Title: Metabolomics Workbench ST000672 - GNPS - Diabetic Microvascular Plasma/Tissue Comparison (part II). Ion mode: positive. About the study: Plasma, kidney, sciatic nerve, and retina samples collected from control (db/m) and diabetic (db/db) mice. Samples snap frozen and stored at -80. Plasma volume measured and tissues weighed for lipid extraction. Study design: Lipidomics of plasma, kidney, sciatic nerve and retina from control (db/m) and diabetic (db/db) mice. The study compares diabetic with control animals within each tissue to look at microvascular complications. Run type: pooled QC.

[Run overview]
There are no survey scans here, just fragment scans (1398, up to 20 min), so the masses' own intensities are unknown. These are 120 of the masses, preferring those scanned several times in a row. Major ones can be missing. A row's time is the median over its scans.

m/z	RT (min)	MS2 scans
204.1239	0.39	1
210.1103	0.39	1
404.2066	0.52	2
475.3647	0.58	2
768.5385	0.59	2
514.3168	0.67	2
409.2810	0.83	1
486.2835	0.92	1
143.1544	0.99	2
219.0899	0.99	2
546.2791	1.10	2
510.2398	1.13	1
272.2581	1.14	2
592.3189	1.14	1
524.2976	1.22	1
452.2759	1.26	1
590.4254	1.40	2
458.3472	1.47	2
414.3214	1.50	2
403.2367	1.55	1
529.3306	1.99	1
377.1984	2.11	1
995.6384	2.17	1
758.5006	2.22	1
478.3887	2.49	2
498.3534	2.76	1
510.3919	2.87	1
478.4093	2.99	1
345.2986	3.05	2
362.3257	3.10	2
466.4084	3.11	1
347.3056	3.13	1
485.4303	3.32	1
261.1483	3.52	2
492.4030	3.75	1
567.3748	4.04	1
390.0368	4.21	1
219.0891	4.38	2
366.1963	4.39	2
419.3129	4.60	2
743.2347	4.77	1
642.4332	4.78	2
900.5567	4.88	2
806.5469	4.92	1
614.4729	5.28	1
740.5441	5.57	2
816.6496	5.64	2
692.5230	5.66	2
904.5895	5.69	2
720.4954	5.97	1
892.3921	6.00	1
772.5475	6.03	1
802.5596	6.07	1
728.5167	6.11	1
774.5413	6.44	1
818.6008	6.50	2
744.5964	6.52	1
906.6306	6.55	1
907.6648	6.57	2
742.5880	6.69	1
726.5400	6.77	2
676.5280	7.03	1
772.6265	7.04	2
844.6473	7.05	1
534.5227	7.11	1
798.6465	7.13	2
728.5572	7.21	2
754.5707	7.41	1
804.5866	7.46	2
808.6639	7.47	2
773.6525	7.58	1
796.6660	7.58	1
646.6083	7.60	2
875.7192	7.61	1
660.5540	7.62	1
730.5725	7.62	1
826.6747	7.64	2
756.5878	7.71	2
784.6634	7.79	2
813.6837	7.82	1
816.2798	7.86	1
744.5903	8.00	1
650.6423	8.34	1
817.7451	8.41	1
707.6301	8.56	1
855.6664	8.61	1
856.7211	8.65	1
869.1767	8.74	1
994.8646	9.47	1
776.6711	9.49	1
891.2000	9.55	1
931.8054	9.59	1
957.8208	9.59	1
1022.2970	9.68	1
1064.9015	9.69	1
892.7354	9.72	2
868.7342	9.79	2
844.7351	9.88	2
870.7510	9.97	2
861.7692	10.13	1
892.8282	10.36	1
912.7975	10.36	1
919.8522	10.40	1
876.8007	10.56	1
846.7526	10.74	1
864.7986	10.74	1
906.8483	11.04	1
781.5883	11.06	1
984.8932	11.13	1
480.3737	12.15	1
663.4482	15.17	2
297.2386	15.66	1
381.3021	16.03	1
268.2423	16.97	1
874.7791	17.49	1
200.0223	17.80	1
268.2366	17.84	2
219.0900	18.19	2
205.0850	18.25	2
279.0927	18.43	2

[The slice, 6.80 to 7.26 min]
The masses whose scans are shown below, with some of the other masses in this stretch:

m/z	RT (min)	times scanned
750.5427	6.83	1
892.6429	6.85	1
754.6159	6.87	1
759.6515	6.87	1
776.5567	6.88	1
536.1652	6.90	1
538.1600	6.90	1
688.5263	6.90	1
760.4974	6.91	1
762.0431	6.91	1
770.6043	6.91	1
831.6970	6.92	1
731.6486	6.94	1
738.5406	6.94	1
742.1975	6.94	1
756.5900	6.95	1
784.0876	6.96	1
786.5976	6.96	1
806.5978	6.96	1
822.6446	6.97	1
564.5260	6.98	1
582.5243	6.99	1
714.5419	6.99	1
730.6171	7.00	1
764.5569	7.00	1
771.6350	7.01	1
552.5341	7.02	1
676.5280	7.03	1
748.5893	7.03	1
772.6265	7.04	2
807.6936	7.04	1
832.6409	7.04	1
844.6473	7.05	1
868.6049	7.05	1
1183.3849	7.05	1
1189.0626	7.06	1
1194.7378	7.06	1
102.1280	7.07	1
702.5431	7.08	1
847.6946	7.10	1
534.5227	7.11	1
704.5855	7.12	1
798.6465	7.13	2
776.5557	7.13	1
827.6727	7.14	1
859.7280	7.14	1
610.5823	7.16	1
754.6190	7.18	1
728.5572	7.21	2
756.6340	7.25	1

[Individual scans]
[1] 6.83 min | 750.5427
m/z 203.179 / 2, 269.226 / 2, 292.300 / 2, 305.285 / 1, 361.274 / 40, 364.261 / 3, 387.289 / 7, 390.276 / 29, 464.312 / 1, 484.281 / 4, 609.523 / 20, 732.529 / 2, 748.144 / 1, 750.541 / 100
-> Ion C43H77NO7P+, likely [M+H]+ of C43H76NO7P; structure open. Estimated probability 0.99.

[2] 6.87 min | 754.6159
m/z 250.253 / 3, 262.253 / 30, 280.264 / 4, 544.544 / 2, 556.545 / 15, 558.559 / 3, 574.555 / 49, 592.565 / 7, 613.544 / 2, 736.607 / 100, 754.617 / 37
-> Mass differences fit H2O to 736.607, C6H12O6 to 574.555. Tentatively the lipid HexCer 38:2;O2 (C44H83NO8, [M+H]+). Estimated probability 0.65.

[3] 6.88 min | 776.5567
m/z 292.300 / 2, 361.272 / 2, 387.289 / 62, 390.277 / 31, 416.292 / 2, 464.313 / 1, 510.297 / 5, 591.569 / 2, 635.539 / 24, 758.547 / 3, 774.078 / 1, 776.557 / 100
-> Ion C45H79NO7P+, likely [M+H]+ of C45H78NO7P; structure open. Estimated probability 0.99.

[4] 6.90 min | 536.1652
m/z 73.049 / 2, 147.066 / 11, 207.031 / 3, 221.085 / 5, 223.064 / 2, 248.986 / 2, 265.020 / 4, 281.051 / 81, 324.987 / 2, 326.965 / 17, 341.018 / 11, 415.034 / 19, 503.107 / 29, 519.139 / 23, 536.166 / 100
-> Reads as siloxane background ion. Estimated probability 0.95.

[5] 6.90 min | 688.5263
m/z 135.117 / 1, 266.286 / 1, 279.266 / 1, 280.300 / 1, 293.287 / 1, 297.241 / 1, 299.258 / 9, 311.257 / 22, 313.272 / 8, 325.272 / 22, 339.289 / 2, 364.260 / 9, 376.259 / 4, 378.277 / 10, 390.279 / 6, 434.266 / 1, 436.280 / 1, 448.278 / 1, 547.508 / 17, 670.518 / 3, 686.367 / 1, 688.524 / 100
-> Ion C38H75NO7P+, likely [M+H]+ of C38H74NO7P; structure open. Estimated probability 1.00.

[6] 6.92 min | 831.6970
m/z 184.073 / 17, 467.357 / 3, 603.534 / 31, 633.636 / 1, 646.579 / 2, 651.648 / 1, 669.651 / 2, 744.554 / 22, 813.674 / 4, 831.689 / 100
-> Tentative composition C47H96N2O7P+.

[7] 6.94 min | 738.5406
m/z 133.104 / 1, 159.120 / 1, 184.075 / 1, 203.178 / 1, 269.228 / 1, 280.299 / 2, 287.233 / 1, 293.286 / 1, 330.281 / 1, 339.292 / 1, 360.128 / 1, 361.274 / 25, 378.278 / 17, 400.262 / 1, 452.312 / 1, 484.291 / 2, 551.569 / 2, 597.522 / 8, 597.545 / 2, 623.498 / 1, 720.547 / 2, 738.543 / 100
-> Ion C42H77NO7P+, likely [M+H]+ of C42H76NO7P; structure open. Estimated probability 0.97. Likely class: Glycerophospholipids.

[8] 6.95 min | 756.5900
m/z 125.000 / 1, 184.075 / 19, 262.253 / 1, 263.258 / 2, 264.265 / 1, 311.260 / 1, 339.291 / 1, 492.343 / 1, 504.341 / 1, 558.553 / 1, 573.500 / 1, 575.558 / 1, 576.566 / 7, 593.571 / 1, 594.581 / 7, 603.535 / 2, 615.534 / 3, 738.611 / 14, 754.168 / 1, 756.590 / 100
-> Tentative composition C43H83NO7P+. Estimated probability 0.54.

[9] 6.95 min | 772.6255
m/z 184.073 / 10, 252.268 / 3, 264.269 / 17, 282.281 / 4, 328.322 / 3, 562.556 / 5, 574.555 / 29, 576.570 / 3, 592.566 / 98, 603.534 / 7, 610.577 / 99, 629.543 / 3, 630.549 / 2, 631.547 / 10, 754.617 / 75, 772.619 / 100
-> Mass differences fit H2O to 754.617, C6H10O5 to 610.577, C6H12O6 to 592.566.

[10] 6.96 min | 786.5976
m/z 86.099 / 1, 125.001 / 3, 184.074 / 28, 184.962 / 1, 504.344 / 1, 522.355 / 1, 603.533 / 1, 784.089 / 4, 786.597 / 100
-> PC 36:2, C44H84NO8P, [M+H]+; phosphatidylcholine by its class-specific fragments. Sum composition; the individual chains are not resolved.

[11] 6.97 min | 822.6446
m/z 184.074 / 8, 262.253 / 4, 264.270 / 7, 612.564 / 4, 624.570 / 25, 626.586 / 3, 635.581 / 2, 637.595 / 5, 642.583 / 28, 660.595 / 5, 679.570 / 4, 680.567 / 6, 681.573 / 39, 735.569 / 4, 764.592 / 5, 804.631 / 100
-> Lipid HexCer 42:4;O3 (C48H87NO9, [M+H]+); chains and positions are not fixed. Estimated probability 0.97.

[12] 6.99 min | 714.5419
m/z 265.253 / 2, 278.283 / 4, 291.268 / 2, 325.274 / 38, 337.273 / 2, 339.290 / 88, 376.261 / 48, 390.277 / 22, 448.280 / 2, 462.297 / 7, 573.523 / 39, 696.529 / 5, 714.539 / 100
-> Mass differences fit C2H8NO4P to 573.523. Tentative composition C40H77NO7P+.

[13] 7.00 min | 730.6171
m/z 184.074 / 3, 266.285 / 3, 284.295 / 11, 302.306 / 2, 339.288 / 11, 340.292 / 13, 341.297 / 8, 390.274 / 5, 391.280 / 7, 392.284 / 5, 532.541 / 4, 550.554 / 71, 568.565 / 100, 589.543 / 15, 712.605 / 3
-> Mass differences fit C6H10O5 to 568.565, C6H12O6 to 550.554. Likely the lipid HexCer 36:0;O2 (C42H83NO8, [M+H]+). Estimated probability 0.79.

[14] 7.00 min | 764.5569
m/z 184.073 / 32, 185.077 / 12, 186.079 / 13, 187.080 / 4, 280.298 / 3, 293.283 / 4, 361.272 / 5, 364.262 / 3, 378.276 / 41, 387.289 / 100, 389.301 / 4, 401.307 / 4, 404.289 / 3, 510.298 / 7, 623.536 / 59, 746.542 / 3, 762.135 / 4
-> Composition C44H79NO7P+; not identified further. Estimated probability 0.93. Likely class: Glycerophospholipids.

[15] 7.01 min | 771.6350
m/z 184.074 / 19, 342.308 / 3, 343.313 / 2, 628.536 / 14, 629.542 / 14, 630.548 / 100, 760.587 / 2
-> Tentatively the lipid SM 39:2;O2 (C44H87N2O6P, [M+H]+). Estimated probability 0.65.

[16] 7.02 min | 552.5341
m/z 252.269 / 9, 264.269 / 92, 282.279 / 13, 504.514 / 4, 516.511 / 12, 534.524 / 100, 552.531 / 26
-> Cer 18:1;O2/17:0, C35H69NO3, [M+H]+; ceramide by its class-specific fragments. Double-bond positions are not determined.

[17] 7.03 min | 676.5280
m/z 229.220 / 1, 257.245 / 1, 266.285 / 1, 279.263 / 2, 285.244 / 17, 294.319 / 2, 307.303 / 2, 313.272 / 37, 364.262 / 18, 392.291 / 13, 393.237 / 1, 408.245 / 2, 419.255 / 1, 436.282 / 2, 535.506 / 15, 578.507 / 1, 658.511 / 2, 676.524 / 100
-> Ion C37H75NO7P+, likely [M+H]+ of C37H74NO7P; structure open. Estimated probability 0.99. Likely class: Glycerophospholipids.

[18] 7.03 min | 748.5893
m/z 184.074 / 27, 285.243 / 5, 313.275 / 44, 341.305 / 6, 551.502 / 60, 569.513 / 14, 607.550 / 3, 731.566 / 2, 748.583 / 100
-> [M+NH4]+ of MGDG 16:0_16:0, C41H78O10 (rule-based lipid annotation). Branching and the place of the chain on the backbone are not determined.

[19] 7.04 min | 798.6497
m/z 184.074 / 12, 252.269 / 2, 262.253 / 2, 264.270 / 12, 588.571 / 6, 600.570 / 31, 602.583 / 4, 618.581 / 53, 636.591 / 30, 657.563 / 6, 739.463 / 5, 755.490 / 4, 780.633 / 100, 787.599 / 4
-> Ion C46H88NO9+, likely [M+H]+ of C46H87NO9; structure open. Estimated probability 0.98.

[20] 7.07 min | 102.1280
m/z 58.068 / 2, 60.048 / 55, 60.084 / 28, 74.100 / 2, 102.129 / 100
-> Tentative composition C6H16N+.

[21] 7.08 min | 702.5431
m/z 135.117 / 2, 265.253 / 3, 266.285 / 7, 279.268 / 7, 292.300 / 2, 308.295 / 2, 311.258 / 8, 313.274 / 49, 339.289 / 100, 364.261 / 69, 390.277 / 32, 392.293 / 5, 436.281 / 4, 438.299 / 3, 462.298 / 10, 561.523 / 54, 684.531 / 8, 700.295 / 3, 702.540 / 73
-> Ion C39H77NO7P+, likely [M+H]+ of C39H76NO7P; structure open. Estimated probability 1.00. Likely class: Glycerophospholipids.

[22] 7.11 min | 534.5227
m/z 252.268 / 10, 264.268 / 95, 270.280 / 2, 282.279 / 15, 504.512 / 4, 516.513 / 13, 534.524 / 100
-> Cer 18:1;O2/17:0, C35H69NO3, [M+H-H2O]+; ceramide by its class-specific fragments. Double-bond positions are not determined.

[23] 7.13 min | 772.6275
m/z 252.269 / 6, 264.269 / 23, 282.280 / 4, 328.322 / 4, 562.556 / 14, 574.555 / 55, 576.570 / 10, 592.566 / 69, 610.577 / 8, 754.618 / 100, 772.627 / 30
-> Lipid HexCer 38:1;O3 (C44H85NO9, [M+H]+); chains and positions are not fixed. Estimated probability 0.98.

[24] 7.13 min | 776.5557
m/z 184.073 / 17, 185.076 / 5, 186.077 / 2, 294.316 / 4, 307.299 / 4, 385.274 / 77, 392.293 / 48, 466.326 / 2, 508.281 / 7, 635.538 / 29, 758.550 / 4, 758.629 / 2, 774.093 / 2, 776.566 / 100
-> Composition C45H79NO7P+; not identified further. Estimated probability 1.00.

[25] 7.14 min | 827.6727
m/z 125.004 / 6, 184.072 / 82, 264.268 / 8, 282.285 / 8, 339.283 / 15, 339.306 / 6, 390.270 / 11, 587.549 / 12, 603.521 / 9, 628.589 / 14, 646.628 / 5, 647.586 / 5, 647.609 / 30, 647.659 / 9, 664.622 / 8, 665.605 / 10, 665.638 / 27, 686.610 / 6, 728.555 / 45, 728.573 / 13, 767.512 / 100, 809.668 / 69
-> Mass differences fit H2O to 809.668, C6H12O6 to 647.609.

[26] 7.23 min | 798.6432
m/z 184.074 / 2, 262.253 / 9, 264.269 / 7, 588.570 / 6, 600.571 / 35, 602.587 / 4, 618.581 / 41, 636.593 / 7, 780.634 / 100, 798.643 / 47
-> Ion C46H88NO9+, likely [M+H]+ of C46H87NO9; structure open. Estimated probability 0.99.

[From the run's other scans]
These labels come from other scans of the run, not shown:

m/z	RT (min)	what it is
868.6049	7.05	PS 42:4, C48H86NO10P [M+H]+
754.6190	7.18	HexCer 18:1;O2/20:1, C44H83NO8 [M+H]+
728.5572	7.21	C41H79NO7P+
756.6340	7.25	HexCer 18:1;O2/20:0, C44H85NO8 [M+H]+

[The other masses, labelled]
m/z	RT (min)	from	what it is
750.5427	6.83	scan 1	probably C43H76NO7P [M+H]+
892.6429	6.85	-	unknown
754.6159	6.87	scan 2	tentatively HexCer 38:2;O2, C44H83NO8 [M+H]+
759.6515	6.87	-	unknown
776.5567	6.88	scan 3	probably C45H78NO7P [M+H]+
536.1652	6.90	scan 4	probably a siloxane background ion
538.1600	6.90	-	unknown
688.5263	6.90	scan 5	probably C38H74NO7P [M+H]+
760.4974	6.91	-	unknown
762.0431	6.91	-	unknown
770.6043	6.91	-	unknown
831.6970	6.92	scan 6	tentatively C47H96N2O7P+
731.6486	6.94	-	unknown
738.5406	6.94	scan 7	probably C42H76NO7P [M+H]+
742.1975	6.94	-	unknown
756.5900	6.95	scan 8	tentatively C43H83NO7P+
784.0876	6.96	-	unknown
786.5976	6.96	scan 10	PC 36:2, C44H84NO8P [M+H]+
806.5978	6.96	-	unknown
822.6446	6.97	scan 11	HexCer 42:4;O3, C48H87NO9 [M+H]+
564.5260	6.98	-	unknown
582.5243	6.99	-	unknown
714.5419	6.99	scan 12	tentatively C40H77NO7P+
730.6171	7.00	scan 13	likely HexCer 36:0;O2, C42H83NO8 [M+H]+
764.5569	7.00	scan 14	C44H79NO7P+
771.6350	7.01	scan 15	tentatively SM 39:2;O2, C44H87N2O6P [M+H]+
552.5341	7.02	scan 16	Cer 18:1;O2/17:0, C35H69NO3 [M+H]+
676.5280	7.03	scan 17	probably C37H74NO7P [M+H]+
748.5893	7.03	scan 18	MGDG 16:0_16:0, C41H78O10 [M+NH4]+
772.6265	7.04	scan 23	HexCer 38:1;O3, C44H85NO9 [M+H]+
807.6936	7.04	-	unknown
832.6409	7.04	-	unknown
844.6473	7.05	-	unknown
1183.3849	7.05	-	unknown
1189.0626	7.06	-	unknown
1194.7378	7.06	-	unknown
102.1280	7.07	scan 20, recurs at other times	tentatively C6H16N+ (perhaps background, or a peak's tail)
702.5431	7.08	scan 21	probably C39H76NO7P [M+H]+
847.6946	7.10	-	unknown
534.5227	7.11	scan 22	Cer 18:1;O2/17:0, C35H69NO3 [M+H-H2O]+
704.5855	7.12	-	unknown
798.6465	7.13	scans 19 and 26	probably C46H87NO9 [M+H]+
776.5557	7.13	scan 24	C45H79NO7P+
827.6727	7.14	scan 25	unknown
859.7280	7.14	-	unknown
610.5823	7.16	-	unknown